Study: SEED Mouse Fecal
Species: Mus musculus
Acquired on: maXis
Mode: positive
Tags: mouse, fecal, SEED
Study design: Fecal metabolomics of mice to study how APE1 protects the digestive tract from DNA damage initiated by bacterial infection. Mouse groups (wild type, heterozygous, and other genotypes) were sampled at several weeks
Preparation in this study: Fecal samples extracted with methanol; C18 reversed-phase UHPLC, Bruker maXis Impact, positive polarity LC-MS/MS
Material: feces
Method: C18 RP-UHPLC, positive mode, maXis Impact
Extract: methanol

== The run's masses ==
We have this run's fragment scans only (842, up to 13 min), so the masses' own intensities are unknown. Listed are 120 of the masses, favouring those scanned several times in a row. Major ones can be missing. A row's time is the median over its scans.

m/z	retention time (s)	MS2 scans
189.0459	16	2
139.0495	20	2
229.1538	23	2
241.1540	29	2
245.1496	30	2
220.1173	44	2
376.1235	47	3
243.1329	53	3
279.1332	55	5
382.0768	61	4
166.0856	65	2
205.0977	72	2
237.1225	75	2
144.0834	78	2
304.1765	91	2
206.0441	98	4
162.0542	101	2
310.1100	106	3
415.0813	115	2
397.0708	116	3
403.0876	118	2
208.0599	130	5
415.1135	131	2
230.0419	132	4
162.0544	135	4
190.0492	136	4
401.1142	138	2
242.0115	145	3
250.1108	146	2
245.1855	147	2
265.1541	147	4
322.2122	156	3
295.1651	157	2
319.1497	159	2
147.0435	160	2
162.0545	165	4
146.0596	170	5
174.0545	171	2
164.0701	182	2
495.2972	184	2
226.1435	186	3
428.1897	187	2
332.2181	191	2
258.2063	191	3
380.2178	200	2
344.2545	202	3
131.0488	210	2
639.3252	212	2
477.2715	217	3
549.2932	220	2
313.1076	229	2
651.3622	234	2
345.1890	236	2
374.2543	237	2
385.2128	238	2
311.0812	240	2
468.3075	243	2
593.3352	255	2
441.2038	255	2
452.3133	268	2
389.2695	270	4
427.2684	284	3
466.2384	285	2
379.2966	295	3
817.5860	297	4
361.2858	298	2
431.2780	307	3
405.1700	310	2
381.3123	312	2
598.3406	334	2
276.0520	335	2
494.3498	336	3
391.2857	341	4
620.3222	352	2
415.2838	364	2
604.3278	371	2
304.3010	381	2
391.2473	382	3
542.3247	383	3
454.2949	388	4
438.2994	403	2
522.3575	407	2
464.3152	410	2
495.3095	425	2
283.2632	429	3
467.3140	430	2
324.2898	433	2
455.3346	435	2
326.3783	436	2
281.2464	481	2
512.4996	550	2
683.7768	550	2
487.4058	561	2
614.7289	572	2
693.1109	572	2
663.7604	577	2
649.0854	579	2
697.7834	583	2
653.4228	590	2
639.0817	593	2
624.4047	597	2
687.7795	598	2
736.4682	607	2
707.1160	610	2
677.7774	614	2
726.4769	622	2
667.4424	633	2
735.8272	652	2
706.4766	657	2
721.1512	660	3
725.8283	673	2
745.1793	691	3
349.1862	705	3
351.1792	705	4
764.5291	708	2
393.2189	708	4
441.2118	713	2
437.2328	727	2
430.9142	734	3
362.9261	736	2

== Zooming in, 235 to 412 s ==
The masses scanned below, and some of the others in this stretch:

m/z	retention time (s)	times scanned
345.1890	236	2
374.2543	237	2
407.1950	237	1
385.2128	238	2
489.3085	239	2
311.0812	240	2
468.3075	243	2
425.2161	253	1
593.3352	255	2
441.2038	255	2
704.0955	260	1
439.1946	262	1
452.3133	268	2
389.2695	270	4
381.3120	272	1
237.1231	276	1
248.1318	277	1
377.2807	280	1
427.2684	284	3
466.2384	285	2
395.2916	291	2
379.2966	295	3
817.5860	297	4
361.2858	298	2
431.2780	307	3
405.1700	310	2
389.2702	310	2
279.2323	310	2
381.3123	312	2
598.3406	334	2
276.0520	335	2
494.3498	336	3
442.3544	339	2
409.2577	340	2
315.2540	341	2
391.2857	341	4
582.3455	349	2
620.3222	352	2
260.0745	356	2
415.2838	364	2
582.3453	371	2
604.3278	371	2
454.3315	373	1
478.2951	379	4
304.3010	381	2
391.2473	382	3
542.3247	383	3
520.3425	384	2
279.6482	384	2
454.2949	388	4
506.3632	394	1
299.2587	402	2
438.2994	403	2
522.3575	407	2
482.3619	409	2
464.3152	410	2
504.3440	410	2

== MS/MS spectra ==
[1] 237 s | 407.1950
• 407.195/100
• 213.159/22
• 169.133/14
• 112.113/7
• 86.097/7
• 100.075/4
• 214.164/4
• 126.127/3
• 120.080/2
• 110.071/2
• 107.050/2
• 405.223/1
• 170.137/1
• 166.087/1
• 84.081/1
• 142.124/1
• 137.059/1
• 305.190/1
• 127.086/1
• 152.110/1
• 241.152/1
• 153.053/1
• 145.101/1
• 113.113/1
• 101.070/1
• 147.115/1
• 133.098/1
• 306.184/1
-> Likely formula C22H28N2O4 ([M+Na]+, ion C22H28N2NaO4+). Another ion of the same compound would help confirm this. (p = 0.92).
Peaks: 84.081 = C5H10N+ | 86.097 = C5H12N+ | 100.075 = C5H10NO+ | 101.070 = C4H9N2O+ | 107.050 = C7H7O+ | 112.113 = C7H14N+ | 120.080 = C8H10N+ | 126.127 = C8H16N+ | 127.086 = C6H11N2O+ | 137.059 = C8H9O2+ | 145.101 = C11H13+ | 153.053 = C6H10NaO3+ | 166.087 = C9H12NO2+ | 169.133 = C9H17N2O+ | 213.159 = C11H21N2O2+ | 241.152 = C10H22N2NaO3+ | 305.190 = C20H26NaO+ | 407.195 = C22H28N2NaO4+ (precursor)

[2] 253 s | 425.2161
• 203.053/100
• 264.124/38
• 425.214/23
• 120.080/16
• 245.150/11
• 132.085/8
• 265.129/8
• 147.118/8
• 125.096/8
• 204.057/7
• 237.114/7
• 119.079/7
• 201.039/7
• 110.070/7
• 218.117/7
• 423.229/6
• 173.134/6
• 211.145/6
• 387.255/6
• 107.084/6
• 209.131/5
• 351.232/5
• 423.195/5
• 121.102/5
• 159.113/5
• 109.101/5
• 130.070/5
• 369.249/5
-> Mass differences fit C6H12O6 to 245.150. Small ions: 147.118 C11H15+, 121.102 C9H13+. Formula: undetermined. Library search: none.

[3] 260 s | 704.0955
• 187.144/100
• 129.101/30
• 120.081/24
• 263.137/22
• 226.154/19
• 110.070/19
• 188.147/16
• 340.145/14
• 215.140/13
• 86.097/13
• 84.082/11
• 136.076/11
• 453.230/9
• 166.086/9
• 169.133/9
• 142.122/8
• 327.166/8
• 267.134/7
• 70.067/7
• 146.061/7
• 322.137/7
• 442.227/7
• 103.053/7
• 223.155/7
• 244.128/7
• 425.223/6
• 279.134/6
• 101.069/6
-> Small ions: 136.076 C8H10NO+, 120.081 C8H10N+, 86.097 C5H12N+, 84.082 C5H10N+. Possible markers: 120.081 (phenylalanine immonium). Formula: undetermined. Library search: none.

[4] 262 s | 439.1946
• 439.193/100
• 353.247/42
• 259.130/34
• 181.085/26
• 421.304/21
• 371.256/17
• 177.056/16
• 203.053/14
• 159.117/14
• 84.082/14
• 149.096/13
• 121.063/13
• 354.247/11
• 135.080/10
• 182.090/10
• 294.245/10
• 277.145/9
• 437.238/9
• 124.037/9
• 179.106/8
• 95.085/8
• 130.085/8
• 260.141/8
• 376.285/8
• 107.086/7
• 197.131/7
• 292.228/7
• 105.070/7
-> Mass differences fit C6H12O6 to 259.130. Small ions: 159.117 C12H15+, 107.086 C8H11+, 105.070 C8H9+, 84.082 C5H10N+. Possible markers: 84.082 (lysine or pipecolate immonium). Formula: undetermined. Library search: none.

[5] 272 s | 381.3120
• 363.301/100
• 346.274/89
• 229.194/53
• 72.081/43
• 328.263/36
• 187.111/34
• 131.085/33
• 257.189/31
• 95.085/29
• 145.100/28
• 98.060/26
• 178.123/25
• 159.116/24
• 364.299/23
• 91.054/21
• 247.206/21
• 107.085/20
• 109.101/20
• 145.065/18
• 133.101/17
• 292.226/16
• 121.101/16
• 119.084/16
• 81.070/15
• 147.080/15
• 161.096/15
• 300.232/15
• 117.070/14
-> Likely formula C22H40N2O3 ([M+H]+, ion C22H41N2O3+). (p = 0.83).
Possible structures for C22H40N2O3 [M+H]+ (probability): CCCCCC(O)C=CC1CCC(=O)C1CCCCC(=O)NCCCCN (in silico) (0.13) | not listed (0.87)
Peaks: 72.081 = C4H10N+ | 81.070 = C6H9+ | 91.054 = C7H7+ | 95.085 = C7H11+ | 98.060 = C5H8NO+ | 107.085 = C8H11+ | 109.101 = C8H13+ | 117.070 = C9H9+ | 119.084 = C9H11+ | 121.101 = C9H13+ | 131.085 = C10H11+ | 133.101 = C10H13+ | 145.065 = C10H9O+ | 145.100 = C11H13+ | 147.080 = C10H11O+ | 159.116 = C12H15+ | 161.096 = C11H13O+ | 178.123 = C11H16NO+ | 187.111 = C13H15O+ | 247.206 = C17H27O+ | 292.226 = C18H30NO2+ (loss of C4H11NO) | 300.232 = C20H30NO+ | 328.263 = C22H34NO+ (loss of 2 H2O + NH3) | 346.274 = C22H36NO2+ (loss of H2O + NH3) | 363.301 = C22H39N2O2+ (loss of H2O)

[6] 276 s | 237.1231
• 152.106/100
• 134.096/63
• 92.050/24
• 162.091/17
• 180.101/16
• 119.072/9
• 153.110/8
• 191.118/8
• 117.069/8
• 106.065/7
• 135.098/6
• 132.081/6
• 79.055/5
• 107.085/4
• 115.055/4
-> Likely formula C12H16N2O3 ([M+H]+, ion C12H17N2O3+). (p = 0.99). Likely class: Carboxylic acids and derivatives.
Possible structures for C12H16N2O3 [M+H]+ (probability): CCCCc1ccc(C(=O)NCC(=O)O)nc1 (in silico) (0.22) | not listed (0.78)
Peaks: 79.055 = C6H7+ | 92.050 = C6H6N+ | 106.065 = C7H8N+ | 107.085 = C8H11+ | 115.055 = C9H7+ | 117.069 = C9H9+ | 132.081 = C9H10N+ | 134.096 = C9H12N+ | 152.106 = C9H14NO+ (loss of C3H3NO2) | 162.091 = C10H12NO+ (loss of C2H5NO2) | 180.101 = C10H14NO2+ (loss of C2H3NO) | 191.118 = C11H15N2O+ (loss of CH2O2)

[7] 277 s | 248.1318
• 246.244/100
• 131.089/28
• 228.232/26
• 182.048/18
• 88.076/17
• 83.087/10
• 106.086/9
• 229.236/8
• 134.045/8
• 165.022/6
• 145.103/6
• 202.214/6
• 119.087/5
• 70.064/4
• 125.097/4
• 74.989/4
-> Small ions: 106.086 C4H12NO2+, 88.076 C4H10NO+, 83.087 C6H11+. Formula: undetermined. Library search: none.

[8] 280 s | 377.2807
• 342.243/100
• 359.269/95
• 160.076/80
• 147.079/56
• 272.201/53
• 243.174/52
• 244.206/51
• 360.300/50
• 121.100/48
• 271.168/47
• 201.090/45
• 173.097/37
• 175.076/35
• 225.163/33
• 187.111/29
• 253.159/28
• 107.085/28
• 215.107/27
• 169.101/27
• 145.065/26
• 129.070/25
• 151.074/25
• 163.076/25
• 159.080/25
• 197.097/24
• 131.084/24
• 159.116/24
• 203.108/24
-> Tentative composition C22H37N2O3+. (p = 0.79).
Peaks: 107.085 = C8H11+ | 121.100 = C9H13+ | 129.070 = C10H9+ | 131.084 = C10H11+ | 145.065 = C10H9O+ | 147.079 = C10H11O+ | 151.074 = C9H11O2+ | 159.080 = C11H11O+ | 159.116 = C12H15+ | 160.076 = C10H10NO+ | 163.076 = C10H11O2+ | 169.101 = C13H13+ | 173.097 = C12H13O+ | 175.076 = C11H11O2+ | 187.111 = C13H15O+ | 197.097 = C14H13O+ | 201.090 = C13H13O2+ | 203.108 = C13H15O2+ | 243.174 = C17H23O+ | 244.206 = C17H26N+ | 272.201 = C18H26NO+ | 342.243 = C22H32NO2+ (loss of H2O + NH3) | 359.269 = C22H35N2O2+ (loss of H2O)

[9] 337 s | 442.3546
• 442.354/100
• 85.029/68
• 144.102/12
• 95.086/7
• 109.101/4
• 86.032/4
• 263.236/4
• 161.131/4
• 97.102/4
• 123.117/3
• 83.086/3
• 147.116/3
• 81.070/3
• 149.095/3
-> Lipid: CAR 18:1;O (C25H47NO5, [M+H]+). Only the carbons, unsaturation and extra oxygens of the chain are known.
Peaks: 81.070 = C6H9+ | 83.086 = C6H11+ | 85.029 = C4H5O2+ | 95.086 = C7H11+ | 97.102 = C7H13+ | 109.101 = C8H13+ | 123.117 = C9H15+ | 144.102 = C7H14NO2+ | 147.116 = C11H15+ | 149.095 = C10H13O+ | 161.131 = C12H17+ | 263.236 = C18H31O+ | 442.354 = C25H48NO5+ (precursor)

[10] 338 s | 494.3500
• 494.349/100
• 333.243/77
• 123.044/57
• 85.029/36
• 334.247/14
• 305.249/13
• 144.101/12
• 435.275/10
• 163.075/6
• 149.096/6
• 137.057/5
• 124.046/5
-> Fragments are those of a acylcarnitine. Mass fits CAR 21:4;O2, C28H47NO6, as [M+H]+.
Peaks: 85.029 = C4H5O2+ | 123.044 = C7H7O2+ | 144.101 = C7H14NO2+ | 149.096 = C10H13O+ | 163.075 = C10H11O2+ | 305.249 = C20H33O2+ | 333.243 = C21H33O3+ | 435.275 = C25H39O6+ (loss of C3H9N) | 494.349 = C28H48NO6+ (precursor)

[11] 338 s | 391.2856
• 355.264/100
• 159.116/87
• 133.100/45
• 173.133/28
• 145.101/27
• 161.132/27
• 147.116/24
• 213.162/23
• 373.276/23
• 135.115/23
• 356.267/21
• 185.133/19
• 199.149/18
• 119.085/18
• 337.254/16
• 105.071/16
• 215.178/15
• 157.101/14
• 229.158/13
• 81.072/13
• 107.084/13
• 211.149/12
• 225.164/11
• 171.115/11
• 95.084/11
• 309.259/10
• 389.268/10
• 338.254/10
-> Likely formula C24H38O4 ([M+H]+, ion C24H39O4+). (p = 0.78). Likely class: Steroids and steroid derivatives.
Possible structures for C24H38O4 [M+H]+ (probability): CC(CCC(=O)O)C1CCC2C3CC(=O)C4CC(O)CCC4(C)C3CCC12C (0.09) | 3beta,7beta-Dihydroxychol-5-en-24-oic Acid, CC(CCC(=O)O)C1CCC2C3C(O)C=C4CC(O)CCC4(C)C3CCC12C (0.05) | not listed (0.86)
Peaks: 105.071 = C8H9+ | 107.084 = C8H11+ | 119.085 = C9H11+ | 133.100 = C10H13+ | 135.115 = C10H15+ | 145.101 = C11H13+ | 147.116 = C11H15+ | 157.101 = C12H13+ | 159.116 = C12H15+ | 161.132 = C12H17+ | 173.133 = C13H17+ | 185.133 = C14H17+ | 199.149 = C15H19+ | 211.149 = C16H19+ | 213.162 = C16H21+ | 215.178 = C16H23+ | 229.158 = C16H21O+ | 309.259 = C23H33+ | 337.254 = C24H33O+ (loss of 3 H2O) | 355.264 = C24H35O2+ (loss of 2 H2O) | 373.276 = C24H37O3+ (loss of H2O)

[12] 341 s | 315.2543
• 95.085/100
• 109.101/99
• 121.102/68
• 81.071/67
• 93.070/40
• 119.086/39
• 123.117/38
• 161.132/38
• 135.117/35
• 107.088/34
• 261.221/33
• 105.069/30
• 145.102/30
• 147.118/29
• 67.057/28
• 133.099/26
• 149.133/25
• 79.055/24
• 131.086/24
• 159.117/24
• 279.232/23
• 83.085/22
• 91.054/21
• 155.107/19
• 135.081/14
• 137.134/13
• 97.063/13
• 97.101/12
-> Likely formula C18H34O4 ([M+H]+, ion C18H35O4+). (p = 0.89).
Possible structures for C18H34O4 [M+H]+ (probability): 18-hydroxy-(9,10)-epoxy-octadecanoate, O=C(O)CCCCCCCC1OC1CCCCCCCCO (0.11) | not listed (0.89)
Peaks: 79.055 = C6H7+ | 81.071 = C6H9+ | 83.085 = C6H11+ | 91.054 = C7H7+ | 93.070 = C7H9+ | 95.085 = C7H11+ | 97.101 = C7H13+ | 105.069 = C8H9+ | 109.101 = C8H13+ | 119.086 = C9H11+ | 121.102 = C9H13+ | 123.117 = C9H15+ | 131.086 = C10H11+ | 135.081 = C9H11O+ | 135.117 = C10H15+ | 137.134 = C10H17+ | 145.102 = C11H13+ | 149.133 = C11H17+ | 155.107 = C9H15O2+ | 159.117 = C12H15+ | 161.132 = C12H17+ | 261.221 = C18H29O+ (loss of 3 H2O) | 279.232 = C18H31O2+ (loss of 2 H2O)

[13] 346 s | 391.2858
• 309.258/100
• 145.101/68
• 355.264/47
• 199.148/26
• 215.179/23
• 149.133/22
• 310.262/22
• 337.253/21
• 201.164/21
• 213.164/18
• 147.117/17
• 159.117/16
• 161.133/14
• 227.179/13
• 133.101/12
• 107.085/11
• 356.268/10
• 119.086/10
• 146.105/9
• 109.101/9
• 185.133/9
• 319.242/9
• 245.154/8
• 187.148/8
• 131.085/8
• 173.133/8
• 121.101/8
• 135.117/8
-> Neutral formula C24H38O4 ([M+H]+); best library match 12-Ketolithocholic acid, SMILES CC(CCC(=O)O)C1CCC2C3CCC4CC(O)CCC4(C)C3CC(=O)C12C. Stereochemistry is not determined. Compound class: Lipids and lipid-like molecules / Steroids and steroid derivatives.
Peaks: 107.085 = C8H11+ | 109.101 = C8H13+ | 119.086 = C9H11+ | 121.101 = C9H13+ | 131.085 = C10H11+ | 133.101 = C10H13+ | 135.117 = C10H15+ | 145.101 = C11H13+ | 147.117 = C11H15+ | 149.133 = C11H17+ | 159.117 = C12H15+ | 161.133 = C12H17+ | 173.133 = C13H17+ | 185.133 = C14H17+ | 187.148 = C14H19+ | 199.148 = C15H19+ | 201.164 = C15H21+ | 213.164 = C16H21+ | 215.179 = C16H23+ | 227.179 = C17H23+ | 245.154 = C16H21O2+ | 309.258 = C23H33+ | 319.242 = C24H31+ | 337.253 = C24H33O+ (loss of 3 H2O) | 355.264 = C24H35O2+ (loss of 2 H2O)

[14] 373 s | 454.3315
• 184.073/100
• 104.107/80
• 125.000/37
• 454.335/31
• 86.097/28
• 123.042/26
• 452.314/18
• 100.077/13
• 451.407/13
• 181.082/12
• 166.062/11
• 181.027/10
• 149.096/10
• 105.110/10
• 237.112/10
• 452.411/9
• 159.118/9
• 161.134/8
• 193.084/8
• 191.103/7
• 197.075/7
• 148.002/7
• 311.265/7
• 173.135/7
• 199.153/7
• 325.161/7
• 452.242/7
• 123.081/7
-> Likely the lipid LPC O-14:0 (C22H48NO6P, [M+H]+). (p = 0.78).
Peaks: 86.097 = C5H12N+ | 100.077 = C5H10NO+ | 104.107 = C5H14NO+ | 123.081 = C8H11O+ | 125.000 = C2H6O4P+ | 149.096 = C10H13O+ | 166.062 = C5H13NO3P+ | 184.073 = C5H15NO4P+

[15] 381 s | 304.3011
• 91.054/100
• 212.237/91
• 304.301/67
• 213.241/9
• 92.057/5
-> Benzododecinium, CCCCCCCCCCCC[N+](C)(C)Cc1ccccc1 or a close isomer (C21H38N, [M]+). (p = 0.97). Likely class: Benzene and substituted derivatives.
Peaks: 91.054 = C7H7+ | 212.237 = C14H30N+ (loss of C7H8) | 304.301 = C21H38N+ (precursor)

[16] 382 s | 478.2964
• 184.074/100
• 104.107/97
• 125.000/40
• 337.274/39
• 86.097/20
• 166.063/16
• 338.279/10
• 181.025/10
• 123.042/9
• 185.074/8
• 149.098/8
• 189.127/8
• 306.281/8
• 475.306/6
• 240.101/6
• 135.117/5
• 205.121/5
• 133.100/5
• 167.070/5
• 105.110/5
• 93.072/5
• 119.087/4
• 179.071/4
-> The ion is C23H45NO7P+. (p = 1.00). Likely class: Glycerophospholipids.
Peaks: 86.097 = C5H12N+ | 104.107 = C5H14NO+ | 125.000 = C2H6O4P+ | 133.100 = C10H13+ | 135.117 = C10H15+ | 166.063 = C5H13NO3P+ | 167.070 = C9H11O3+ | 179.071 = C10H11O3+ | 181.025 = C5H10O5P+ | 184.074 = C5H15NO4P+ | 189.127 = C13H17O+ | 205.121 = C13H17O2+ | 306.281 = C20H36NO+ | 337.274 = C21H37O3+

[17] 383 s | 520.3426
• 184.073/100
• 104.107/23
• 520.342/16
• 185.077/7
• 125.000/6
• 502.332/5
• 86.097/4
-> LPC 18:2, C26H50NO7P, [M+H]+; lysophosphatidylcholine by its class-specific fragments. The chain is known only by its carbons and double bonds.
Peaks: 86.097 = C5H12N+ | 104.107 = C5H14NO+ | 125.000 = C2H6O4P+ | 184.073 = C5H15NO4P+ | 502.332 = C26H49NO6P+ (loss of H2O) | 520.342 = C26H51NO7P+ (precursor)

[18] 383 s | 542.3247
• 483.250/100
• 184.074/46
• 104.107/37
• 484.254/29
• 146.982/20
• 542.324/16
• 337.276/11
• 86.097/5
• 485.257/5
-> Appears at about the same time as scan 17, and the two masses fit one molecule, C26H50NO7P, as [M+H]+ there and [M+Na]+ here. So this ion is probably C26H50NNaO7P+.
Peaks: 86.097 = C5H12N+ | 104.107 = C5H14NO+ | 146.982 = C2H5NaO4P+ | 483.250 = C23H41NaO7P+ (loss of C3H9N) | 542.324 = C26H50NNaO7P+ (precursor)

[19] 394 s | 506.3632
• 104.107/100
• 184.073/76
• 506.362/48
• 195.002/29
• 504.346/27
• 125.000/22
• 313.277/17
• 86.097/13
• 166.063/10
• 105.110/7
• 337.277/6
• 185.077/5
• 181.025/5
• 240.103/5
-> Likely the lipid LPC O-18:2 (C26H52NO6P, [M+H]+). (p = 0.90).
Peaks: 86.097 = C5H12N+ | 104.107 = C5H14NO+ | 125.000 = C2H6O4P+ | 166.063 = C5H13NO3P+ | 181.025 = C5H10O5P+ | 184.073 = C5H15NO4P+ | 506.362 = C26H53NO6P+ (precursor)

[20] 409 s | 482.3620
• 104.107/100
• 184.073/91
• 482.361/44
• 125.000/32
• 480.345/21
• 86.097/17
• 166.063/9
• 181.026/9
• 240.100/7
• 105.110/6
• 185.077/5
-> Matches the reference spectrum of LPC O-16:0: C24H52NO6P, ion [M+H]+. Branching and the place of the chain on the backbone are not determined. Compound class: ether lysophosphatidylcholine.
Peaks: 86.097 = C5H12N+ | 104.107 = C5H14NO+ | 125.000 = C2H6O4P+ | 166.063 = C5H13NO3P+ | 184.073 = C5H15NO4P+ | 482.361 = C24H53NO6P+ (precursor)

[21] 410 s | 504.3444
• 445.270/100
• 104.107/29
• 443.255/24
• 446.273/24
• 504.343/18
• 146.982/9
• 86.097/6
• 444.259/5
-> Appears at about the same time as scan 20, and the two masses fit one molecule, C24H52NO6P, as [M+H]+ there and [M+Na]+ here. A weak lead: LPC O-16:0, C24H52NO6P, [M+Na]+. (p = 0.62).
Peaks: 86.097 = C5H12N+ | 104.107 = C5H14NO+ | 146.982 = C2H5NaO4P+ | 445.270 = C21H43NaO6P+ (loss of C3H9N) | 504.343 = C24H52NNaO6P+ (precursor)

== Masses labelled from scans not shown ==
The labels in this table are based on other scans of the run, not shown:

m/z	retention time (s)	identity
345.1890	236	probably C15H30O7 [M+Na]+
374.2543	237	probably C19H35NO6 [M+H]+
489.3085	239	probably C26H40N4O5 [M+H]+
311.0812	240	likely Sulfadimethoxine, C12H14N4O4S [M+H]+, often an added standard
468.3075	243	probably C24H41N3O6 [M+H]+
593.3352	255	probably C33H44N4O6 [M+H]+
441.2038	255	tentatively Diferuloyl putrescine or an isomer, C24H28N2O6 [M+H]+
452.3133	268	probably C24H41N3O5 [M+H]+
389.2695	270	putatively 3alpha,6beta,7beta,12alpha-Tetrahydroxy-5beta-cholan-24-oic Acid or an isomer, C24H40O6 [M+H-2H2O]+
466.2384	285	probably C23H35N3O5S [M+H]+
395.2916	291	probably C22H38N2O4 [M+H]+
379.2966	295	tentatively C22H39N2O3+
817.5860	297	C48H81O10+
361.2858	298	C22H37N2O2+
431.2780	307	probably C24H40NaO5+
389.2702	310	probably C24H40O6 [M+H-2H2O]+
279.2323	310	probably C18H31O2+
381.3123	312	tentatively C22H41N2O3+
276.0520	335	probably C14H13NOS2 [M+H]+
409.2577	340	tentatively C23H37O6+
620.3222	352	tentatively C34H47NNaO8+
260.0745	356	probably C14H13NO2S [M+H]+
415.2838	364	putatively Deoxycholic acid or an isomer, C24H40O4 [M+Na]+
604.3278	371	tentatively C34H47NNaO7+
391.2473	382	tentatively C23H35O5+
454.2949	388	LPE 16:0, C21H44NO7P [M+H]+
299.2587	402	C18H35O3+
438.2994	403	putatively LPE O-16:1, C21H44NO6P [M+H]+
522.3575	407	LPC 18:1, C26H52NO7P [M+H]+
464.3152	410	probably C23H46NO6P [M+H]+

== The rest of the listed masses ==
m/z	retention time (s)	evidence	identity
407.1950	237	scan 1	probably C22H28N2O4 [M+Na]+
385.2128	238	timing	probably [M+H]+ of the molecule that gives 407.1950 (C22H28N2O4)
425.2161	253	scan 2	unknown
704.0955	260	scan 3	unknown
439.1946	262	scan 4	unknown
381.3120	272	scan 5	probably C22H40N2O3 [M+H]+
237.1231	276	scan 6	probably C12H16N2O3 [M+H]+
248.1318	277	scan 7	unknown
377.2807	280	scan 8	tentatively C22H37N2O3+
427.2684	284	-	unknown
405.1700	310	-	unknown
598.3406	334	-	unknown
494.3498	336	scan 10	CAR 21:4;O2, C28H47NO6 [M+H]+
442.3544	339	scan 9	CAR 18:1;O, C25H47NO5 [M+H]+
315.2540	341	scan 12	probably C18H34O4 [M+H]+
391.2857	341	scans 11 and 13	putatively 12-Ketolithocholic acid, C24H38O4 [M+H]+
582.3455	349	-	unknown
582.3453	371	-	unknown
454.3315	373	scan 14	likely LPC O-14:0, C22H48NO6P [M+H]+
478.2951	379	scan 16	C23H45NO7P+
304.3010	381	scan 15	Benzododecinium or an isomer, C21H38N [M]+, usually a lab contaminant
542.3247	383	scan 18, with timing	probably [M+Na]+ of the molecule that gives 520.3425 (LPC 18:2)
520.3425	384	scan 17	LPC 18:2, C26H50NO7P [M+H]+
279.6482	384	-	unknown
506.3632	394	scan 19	likely LPC O-18:2, C26H52NO6P [M+H]+
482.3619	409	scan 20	putatively LPC O-16:0, C24H52NO6P [M+H]+
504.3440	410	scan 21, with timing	probably [M+Na]+ of the molecule that gives 482.3619 (putatively LPC O-16:0)

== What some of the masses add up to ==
- At 237 s, 2 masses probably come from one molecule, C22H28N2O4: 407.1950 [M+Na]+ and 385.2128 [M+H]+.
- At 384 s, 2 masses probably come from one molecule, LPC 18:2 (C26H50NO7P): 520.3425 [M+H]+ and 542.3247 [M+Na]+.
- At 409 s, 2 masses probably come from one molecule, putatively LPC O-16:0 (C24H52NO6P): 482.3619 [M+H]+ and 504.3440 [M+Na]+.